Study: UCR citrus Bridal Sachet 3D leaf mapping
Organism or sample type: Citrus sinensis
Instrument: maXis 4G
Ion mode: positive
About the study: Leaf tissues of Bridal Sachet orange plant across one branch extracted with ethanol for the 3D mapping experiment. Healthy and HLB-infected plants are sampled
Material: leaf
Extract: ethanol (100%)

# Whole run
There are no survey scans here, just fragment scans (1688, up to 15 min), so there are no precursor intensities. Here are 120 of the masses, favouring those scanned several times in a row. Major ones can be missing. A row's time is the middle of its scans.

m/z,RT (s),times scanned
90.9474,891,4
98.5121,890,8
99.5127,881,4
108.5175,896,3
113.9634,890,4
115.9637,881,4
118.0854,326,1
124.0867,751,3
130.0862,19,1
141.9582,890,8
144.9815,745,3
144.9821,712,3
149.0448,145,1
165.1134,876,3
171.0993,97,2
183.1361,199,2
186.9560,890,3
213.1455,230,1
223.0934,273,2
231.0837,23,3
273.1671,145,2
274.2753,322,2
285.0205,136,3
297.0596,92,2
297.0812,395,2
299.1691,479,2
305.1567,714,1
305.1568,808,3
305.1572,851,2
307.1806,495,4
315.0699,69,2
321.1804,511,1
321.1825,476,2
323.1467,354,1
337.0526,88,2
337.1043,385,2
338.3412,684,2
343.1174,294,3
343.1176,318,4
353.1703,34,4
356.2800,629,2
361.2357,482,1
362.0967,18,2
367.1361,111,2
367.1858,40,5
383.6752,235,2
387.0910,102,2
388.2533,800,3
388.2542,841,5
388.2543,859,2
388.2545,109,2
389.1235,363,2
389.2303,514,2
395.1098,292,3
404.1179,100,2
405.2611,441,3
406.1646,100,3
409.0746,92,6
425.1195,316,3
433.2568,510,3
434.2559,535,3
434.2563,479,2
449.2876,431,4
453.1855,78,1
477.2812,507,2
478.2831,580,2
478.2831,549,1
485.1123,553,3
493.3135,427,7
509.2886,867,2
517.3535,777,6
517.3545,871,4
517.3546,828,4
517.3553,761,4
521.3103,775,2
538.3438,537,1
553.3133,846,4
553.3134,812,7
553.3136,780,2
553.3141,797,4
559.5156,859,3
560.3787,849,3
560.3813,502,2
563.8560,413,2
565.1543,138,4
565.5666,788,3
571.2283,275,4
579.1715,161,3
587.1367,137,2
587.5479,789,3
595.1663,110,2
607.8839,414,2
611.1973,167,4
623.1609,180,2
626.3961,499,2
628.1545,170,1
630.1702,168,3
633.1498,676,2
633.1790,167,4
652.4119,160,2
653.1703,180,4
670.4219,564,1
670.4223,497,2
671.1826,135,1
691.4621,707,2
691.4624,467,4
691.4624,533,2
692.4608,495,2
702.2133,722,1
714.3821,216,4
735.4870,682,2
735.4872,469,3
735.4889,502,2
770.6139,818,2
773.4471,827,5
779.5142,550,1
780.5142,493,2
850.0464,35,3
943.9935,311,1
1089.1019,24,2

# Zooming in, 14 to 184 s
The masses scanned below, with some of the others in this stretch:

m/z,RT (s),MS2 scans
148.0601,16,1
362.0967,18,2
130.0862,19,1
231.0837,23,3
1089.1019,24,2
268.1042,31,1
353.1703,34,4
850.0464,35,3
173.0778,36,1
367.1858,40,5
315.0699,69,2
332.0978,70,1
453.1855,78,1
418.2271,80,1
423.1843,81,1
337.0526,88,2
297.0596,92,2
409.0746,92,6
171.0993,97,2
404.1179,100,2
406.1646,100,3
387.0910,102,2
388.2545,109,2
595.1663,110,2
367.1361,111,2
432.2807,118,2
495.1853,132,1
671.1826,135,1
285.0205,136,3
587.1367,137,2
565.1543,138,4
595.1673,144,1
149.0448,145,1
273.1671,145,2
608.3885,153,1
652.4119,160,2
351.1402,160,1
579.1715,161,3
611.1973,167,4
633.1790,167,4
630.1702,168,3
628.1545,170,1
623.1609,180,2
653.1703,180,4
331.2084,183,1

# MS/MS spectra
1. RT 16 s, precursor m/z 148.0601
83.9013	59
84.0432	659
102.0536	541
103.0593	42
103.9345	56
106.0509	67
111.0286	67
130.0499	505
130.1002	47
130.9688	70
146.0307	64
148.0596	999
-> [M+H]+ of C5H9NO4: glutamic acid, NC(CCC(=O)O)C(=O)O. Class: Carboxylic acids and derivatives.
Candidates for C5H9NO4 [M+H]+, with the chance of each:
  91% glutamic acid, NC(CCC(=O)O)C(=O)O
  9% none of these
Fragment ions:
  84.0432 C4H6NO+
  102.0536 C4H8NO2+
  106.0509 C3H8NO3+
  130.0499 C5H8NO3+
  148.0596 C5H10NO4+ precursor

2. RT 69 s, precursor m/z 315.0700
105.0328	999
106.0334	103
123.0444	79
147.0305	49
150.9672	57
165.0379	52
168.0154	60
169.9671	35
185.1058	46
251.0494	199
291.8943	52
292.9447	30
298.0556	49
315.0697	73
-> Composition C13H15O9+; not identified further. This ion alone may not settle the call.
Fragment ions:
  105.0328 C7H5O+
  123.0444 C7H7O2+
  165.0379 C5H9O6+
  315.0697 C13H15O9+ precursor

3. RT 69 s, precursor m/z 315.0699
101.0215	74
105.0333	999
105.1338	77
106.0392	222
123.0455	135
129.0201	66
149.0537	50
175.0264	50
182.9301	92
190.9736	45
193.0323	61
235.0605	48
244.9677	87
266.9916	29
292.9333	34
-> Composition C13H15O9+; not identified further. This ion alone may not settle the call.
Fragment ions:
  101.0215 C4H5O3+
  105.0333 C7H5O+
  193.0323 C6H9O7+
  235.0605 C12H11O5+

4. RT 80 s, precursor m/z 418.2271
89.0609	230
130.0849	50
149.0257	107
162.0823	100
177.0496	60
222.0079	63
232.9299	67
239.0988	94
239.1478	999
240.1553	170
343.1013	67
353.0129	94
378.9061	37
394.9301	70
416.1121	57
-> C16H36NO11+; most likely C16H32O11 as [M+NH4]+. No structure assigned. Class: Organooxygen compounds.
Candidates for C16H32O11 [M+NH4]+, with the chance of each:
  20% OCCOCCOCCOCCOCCOC1OC(CO)C(O)C(O)C1O (in silico)
  80% none of these
Fragment ions:
  89.0609 C4H9O2+
  239.1478 C10H23O6+

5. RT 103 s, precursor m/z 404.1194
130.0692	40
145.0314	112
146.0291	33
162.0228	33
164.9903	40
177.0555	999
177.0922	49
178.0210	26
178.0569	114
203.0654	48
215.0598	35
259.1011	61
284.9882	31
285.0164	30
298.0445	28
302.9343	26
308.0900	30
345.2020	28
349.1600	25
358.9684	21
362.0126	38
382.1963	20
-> Composition C16H22NO11+; not identified further. This ion alone may not settle the call.
Fragment ions:
  177.0555 C10H9O3+

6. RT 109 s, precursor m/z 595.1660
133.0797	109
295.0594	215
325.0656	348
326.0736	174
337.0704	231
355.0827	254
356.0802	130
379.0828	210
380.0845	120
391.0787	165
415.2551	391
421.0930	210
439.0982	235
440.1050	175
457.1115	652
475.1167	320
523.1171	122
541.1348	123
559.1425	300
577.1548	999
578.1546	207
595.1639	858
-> Composition C27H31O15+; not identified further.
Fragment ions:
  295.0594 C17H11O5+
  337.0704 C19H13O6+
  379.0828 C14H19O12+
  421.0930 C16H21O13+
  457.1115 C23H21O10+
  523.1171 C27H23O11+
  541.1348 C27H25O12+
  559.1425 C27H27O13+
  577.1548 C27H29O14+
  595.1639 C27H31O15+ precursor

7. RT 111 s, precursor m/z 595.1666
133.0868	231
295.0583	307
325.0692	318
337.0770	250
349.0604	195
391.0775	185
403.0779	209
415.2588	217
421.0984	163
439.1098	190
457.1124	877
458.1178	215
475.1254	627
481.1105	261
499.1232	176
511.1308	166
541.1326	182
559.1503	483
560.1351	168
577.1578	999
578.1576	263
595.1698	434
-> [M+H]+ of C27H30O15. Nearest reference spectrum Vicenin 2, O=c1cc(-c2ccc(O)cc2)oc2c(C3OC(CO)C(O)C(O)C3O)c(O)c(C3OC(CO)C(O)C(O)C3O)c(O)c12; the fit is partial, so an isomer is as likely.
Fragment ions:
  295.0583 C17H11O5+
  325.0692 C18H13O6+
  337.0770 C12H17O11+
  457.1124 C23H21O10+
  475.1254 C23H23O11+
  481.1105 C25H21O10+
  499.1232 C25H23O11+
  541.1326 C27H25O12+
  577.1578 C27H29O14+
  595.1698 C27H31O15+ precursor

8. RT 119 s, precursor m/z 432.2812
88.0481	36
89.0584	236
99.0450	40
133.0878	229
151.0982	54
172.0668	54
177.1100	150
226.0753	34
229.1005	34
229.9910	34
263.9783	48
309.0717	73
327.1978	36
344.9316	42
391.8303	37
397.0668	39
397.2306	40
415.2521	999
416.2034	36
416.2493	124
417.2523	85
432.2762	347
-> Composition C18H42NO10+; not identified further. Class: Organooxygen compounds.
Fragment ions:
  89.0584 C4H9O2+
  99.0450 C5H7O2+
  415.2521 C18H39O10+
  416.2493 C17H38NO10+
  432.2762 C18H42NO10+ precursor

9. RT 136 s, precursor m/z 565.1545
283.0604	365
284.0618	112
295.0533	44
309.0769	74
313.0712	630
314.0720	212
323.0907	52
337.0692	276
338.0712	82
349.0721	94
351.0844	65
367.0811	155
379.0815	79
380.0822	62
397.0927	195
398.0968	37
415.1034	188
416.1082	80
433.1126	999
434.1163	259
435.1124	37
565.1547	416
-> Composition C26H29O14+; not identified further. Class: Flavonoids.
Fragment ions:
  283.0604 C16H11O5+
  309.0769 C18H13O5+
  313.0712 C17H13O6+
  323.0907 C19H15O5+
  337.0692 C19H13O6+
  349.0721 C13H17O11+
  351.0844 C20H15O6+
  367.0811 C20H15O7+
  433.1126 C21H21O10+
  565.1547 C26H29O14+ precursor

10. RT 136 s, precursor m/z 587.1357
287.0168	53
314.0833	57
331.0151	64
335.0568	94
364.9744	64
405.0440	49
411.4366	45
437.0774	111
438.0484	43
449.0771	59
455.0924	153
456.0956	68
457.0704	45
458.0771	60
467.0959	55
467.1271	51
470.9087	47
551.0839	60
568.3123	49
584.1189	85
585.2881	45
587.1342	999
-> Composition C26H28NaO14+; not identified further.
Fragment ions:
  331.0151 C8H11O14+
  455.0924 C21H20NaO10+
  467.1271 C23H24NaO9+
  587.1342 C26H28NaO14+ precursor

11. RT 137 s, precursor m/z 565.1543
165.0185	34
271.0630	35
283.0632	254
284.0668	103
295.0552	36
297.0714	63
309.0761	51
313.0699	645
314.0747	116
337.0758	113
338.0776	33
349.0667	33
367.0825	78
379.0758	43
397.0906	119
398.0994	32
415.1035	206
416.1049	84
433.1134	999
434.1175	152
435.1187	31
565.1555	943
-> Composition C26H29O14+; not identified further. Class: Flavonoids.
Fragment ions:
  283.0632 C9H15O10+
  309.0761 C18H13O5+
  313.0699 C17H13O6+
  337.0758 C12H17O11+
  397.0906 C21H17O8+
  433.1134 C21H21O10+
  565.1555 C26H29O14+ precursor

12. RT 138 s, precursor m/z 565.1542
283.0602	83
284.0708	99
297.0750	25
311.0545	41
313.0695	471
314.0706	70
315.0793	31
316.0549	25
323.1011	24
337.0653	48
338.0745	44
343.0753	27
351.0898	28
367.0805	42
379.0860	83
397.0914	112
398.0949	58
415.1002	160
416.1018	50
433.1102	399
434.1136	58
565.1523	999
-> Composition C26H29O14+; not identified further.
Fragment ions:
  283.0602 C16H11O5+
  297.0750 C17H13O5+
  311.0545 C17H11O6+
  313.0695 C17H13O6+
  351.0898 C13H19O11+
  367.0805 C20H15O7+
  379.0860 C14H19O12+
  397.0914 C21H17O8+
  415.1002 C21H19O9+
  433.1102 C21H21O10+
  565.1523 C26H29O14+ precursor

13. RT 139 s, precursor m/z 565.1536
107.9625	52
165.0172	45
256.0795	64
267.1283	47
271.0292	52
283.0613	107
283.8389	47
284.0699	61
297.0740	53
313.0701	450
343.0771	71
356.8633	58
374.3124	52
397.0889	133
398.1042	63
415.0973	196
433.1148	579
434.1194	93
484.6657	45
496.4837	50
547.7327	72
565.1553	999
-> C26H29O14+; most likely C26H28O14 as [M+H]+. No structure assigned.
Fragment ions:
  165.0172 C8H5O4+
  271.0292 C7H11O11+
  283.0613 C16H11O5+
  297.0740 C17H13O5+
  313.0701 C17H13O6+
  343.0771 C18H15O7+
  397.0889 C21H17O8+
  415.0973 C21H19O9+
  433.1148 C21H21O10+
  565.1553 C26H29O14+ precursor

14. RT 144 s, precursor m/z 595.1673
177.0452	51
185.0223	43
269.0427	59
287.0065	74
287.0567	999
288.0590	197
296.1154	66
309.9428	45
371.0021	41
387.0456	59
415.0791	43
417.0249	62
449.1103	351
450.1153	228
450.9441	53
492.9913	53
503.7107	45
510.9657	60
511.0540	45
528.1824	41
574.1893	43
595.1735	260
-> Composition C27H31O15+; not identified further. Class: Flavonoids.
Fragment ions:
  269.0427 C15H9O5+
  287.0567 C15H11O6+
  415.0791 C24H15O7+
  417.0249 C15H13O14+
  449.1103 C21H21O11+

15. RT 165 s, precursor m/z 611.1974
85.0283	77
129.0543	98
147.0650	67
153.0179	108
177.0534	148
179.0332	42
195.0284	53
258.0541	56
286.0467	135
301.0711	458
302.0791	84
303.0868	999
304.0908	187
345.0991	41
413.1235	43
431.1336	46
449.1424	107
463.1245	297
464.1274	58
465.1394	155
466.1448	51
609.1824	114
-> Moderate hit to Hesperidin, COc1ccc(C2CC(=O)c3c(O)cc(OC4OC(COC5OC(C)C(O)C(O)C5O)C(O)C(O)C4O)cc3O2)cc1O; C28H34O15 as [M+H]+. The formula is firmer than the structure. Alternative with the same formula: Neohesperidin (COc1ccc(C2CC(=O)c3c(O)cc(OC4OC(CO)C(O)C(O)C4OC4OC(C)C(O)C(O)C4O)cc3O2)cc1O).
Fragment ions:
  85.0283 C4H5O2+
  129.0543 C6H9O3+
  153.0179 C7H5O4+
  177.0534 C10H9O3+
  179.0332 C9H7O4+
  195.0284 C9H7O5+
  301.0711 C16H13O6+
  303.0868 C16H15O6+
  345.0991 C11H21O12+
  431.1336 C22H23O9+
  449.1424 C22H25O10+
  465.1394 C22H25O11+

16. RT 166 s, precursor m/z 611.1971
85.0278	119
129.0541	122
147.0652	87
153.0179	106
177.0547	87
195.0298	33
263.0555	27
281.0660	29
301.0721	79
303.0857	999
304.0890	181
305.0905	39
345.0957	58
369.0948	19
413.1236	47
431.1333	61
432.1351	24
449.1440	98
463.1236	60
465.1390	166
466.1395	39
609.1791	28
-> Formula C28H34O15, ion [M+H]+. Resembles Hesperidin (COc1ccc(C2CC(=O)c3c(O)cc(OC4OC(COC5OC(C)C(O)C(O)C5O)C(O)C(O)C4O)cc3O2)cc1O) but not peak for peak; possibly an isomer. Ambiguous: Neohesperidin (COc1ccc(C2CC(=O)c3c(O)cc(OC4OC(CO)C(O)C(O)C4OC4OC(C)C(O)C(O)C4O)cc3O2)cc1O) fits too.
Fragment ions:
  85.0278 C4H5O2+
  129.0541 C6H9O3+
  147.0652 C6H11O4+
  153.0179 C7H5O4+
  177.0547 C10H9O3+
  195.0298 C9H7O5+
  263.0555 C13H11O6+
  303.0857 C16H15O6+
  345.0957 C18H17O7+
  369.0948 C20H17O7+
  431.1333 C22H23O9+
  449.1440 C22H25O10+
  465.1390 C22H25O11+

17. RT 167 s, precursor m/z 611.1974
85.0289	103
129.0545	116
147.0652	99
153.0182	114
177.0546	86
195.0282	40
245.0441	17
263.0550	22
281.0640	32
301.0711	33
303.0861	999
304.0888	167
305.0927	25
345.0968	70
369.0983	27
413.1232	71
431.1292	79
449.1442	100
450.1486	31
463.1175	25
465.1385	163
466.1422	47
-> [M+H]+, C28H34O15, COc1ccc(C2CC(=O)c3c(O)cc(OC4OC(COC5OC(C)C(O)C(O)C5O)C(O)C(O)C4O)cc3O2)cc1O, Hesperidin [level 2] A positional isomer or stereoisomer could give the same spectrum.
Fragment ions:
  85.0289 C4H5O2+
  129.0545 C6H9O3+
  147.0652 C6H11O4+
  153.0182 C7H5O4+
  177.0546 C10H9O3+
  195.0282 C9H7O5+
  245.0441 C13H9O5+
  263.0550 C13H11O6+
  303.0861 C16H15O6+
  345.0968 C18H17O7+
  413.1232 C22H21O8+
  431.1292 C22H23O9+
  449.1442 C22H25O10+
  465.1385 C22H25O11+

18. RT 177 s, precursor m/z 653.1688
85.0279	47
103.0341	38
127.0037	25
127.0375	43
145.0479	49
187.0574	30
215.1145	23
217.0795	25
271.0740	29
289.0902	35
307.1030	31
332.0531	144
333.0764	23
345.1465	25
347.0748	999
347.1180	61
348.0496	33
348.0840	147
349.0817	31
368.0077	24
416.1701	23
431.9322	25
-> Composition C29H33O17+; not identified further.
Fragment ions:
  85.0279 C4H5O2+
  127.0375 C6H7O3+
  145.0479 C6H9O4+
  347.0748 C17H15O8+
  347.1180 C11H23O12+

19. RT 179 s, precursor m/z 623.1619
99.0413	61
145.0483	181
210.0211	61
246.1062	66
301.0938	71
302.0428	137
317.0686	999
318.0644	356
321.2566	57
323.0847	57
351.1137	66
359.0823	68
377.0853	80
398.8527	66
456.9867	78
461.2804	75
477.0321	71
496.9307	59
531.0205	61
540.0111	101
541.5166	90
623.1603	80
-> Composition C28H31O16+; not identified further. Class: Flavonoids.
Fragment ions:
  145.0483 C6H9O4+
  317.0686 C9H17O12+
  359.0823 C11H19O13+
  377.0853 C18H17O9+
  456.9867 C16H9O16+
  477.0321 C20H13O14+
  623.1603 C28H31O16+ precursor

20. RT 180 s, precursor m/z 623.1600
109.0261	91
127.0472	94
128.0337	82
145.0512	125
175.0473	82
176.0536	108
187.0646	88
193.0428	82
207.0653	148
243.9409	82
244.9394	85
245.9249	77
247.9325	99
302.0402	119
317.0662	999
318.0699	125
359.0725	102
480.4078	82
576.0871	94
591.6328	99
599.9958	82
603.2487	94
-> Composition C28H31O16+; not identified further.
Fragment ions:
  207.0653 C11H11O4+
  317.0662 C16H13O7+
  359.0725 C18H15O8+

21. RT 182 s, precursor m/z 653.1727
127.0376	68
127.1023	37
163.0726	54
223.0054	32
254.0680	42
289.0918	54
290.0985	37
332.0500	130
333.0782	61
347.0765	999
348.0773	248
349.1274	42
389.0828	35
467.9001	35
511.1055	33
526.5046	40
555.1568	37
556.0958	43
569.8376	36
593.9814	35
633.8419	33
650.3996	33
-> C29H33O17+; most likely C29H32O17 as [M+H]+. No structure assigned.
Candidates for C29H32O17 [M+H]+, with the chance of each:
  29% COc1cc(-c2oc3c(OC)c(O)cc(O)c3c(=O)c2OC2OC(COC(=O)CC(C)(O)CC(=O)O)C(O)C(O)C2O)ccc1O
  7% COc1cc(-c2oc3cc(O)c(OC)c(O)c3c(=O)c2OC2OC(COC(=O)CC(C)(O)CC(=O)O)C(O)C(O)C2O)ccc1O (in silico)
  64% none of these
Fragment ions:
  127.0376 C6H7O3+
  289.0918 C12H17O8+
  333.0782 C13H17O10+
  347.0765 C17H15O8+
  349.1274 C18H21O7+

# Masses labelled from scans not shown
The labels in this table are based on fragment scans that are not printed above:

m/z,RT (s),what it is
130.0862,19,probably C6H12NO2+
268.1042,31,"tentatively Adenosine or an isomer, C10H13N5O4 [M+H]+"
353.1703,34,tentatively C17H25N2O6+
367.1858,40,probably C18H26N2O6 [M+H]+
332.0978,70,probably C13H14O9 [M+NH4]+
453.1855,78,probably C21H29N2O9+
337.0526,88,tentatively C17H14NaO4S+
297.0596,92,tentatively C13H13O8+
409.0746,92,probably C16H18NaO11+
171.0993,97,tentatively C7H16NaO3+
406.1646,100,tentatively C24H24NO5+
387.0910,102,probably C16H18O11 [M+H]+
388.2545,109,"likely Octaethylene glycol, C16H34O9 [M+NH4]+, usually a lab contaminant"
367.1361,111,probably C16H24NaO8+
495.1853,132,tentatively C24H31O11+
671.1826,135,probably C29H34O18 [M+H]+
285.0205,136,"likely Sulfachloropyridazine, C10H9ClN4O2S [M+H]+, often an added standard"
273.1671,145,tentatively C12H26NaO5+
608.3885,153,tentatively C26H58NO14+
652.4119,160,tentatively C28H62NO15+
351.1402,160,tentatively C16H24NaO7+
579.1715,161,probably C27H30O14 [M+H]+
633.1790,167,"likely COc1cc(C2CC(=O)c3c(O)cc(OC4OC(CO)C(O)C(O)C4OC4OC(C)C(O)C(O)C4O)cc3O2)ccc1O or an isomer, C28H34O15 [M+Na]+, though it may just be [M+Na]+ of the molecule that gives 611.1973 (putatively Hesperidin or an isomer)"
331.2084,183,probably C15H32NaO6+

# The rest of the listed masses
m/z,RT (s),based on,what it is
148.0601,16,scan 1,"glutamic acid, C5H9NO4 [M+H]+"
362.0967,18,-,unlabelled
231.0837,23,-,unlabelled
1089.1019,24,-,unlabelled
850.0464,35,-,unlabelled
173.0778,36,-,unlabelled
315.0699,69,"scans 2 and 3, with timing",probably [M+H]+ of the molecule that gives 332.0978 (C13H14O9)
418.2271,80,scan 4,probably C16H32O11 [M+NH4]+
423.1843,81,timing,probably [M+Na]+ of the molecule that gives 418.2271 (C16H32O11)
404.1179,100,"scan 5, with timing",probably [M+NH4]+ of the molecule that gives 387.0910 (C16H18O11)
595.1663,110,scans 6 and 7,"tentatively Vicenin 2 or an isomer, C27H30O15 [M+H]+"
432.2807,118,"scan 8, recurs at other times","C18H42NO10+ (perhaps background, or a peak's tail)"
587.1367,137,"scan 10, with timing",probably [M+Na]+ of the molecule that gives 565.1543 (C26H28O14)
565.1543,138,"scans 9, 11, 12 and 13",probably C26H28O14 [M+H]+
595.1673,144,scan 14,C27H31O15+
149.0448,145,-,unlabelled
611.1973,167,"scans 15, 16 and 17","putatively Hesperidin or an isomer, C28H34O15 [M+H]+"
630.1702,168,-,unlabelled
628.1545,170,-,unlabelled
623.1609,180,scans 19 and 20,C28H31O16+
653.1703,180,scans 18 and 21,probably C29H32O17 [M+H]+

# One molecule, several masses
- At 70 s, 2 masses probably come from one molecule, C13H14O9: 332.0978 [M+NH4]+ and 315.0699 [M+H]+.
- At 80 s, 2 masses probably come from one molecule, C16H32O11: 418.2271 [M+NH4]+ and 423.1843 [M+Na]+.
- At 102 s, 2 masses probably come from one molecule, C16H18O11: 387.0910 [M+H]+ and 404.1179 [M+NH4]+.
- At 138 s, 2 masses probably come from one molecule, C26H28O14: 565.1543 [M+H]+ and 587.1367 [M+Na]+.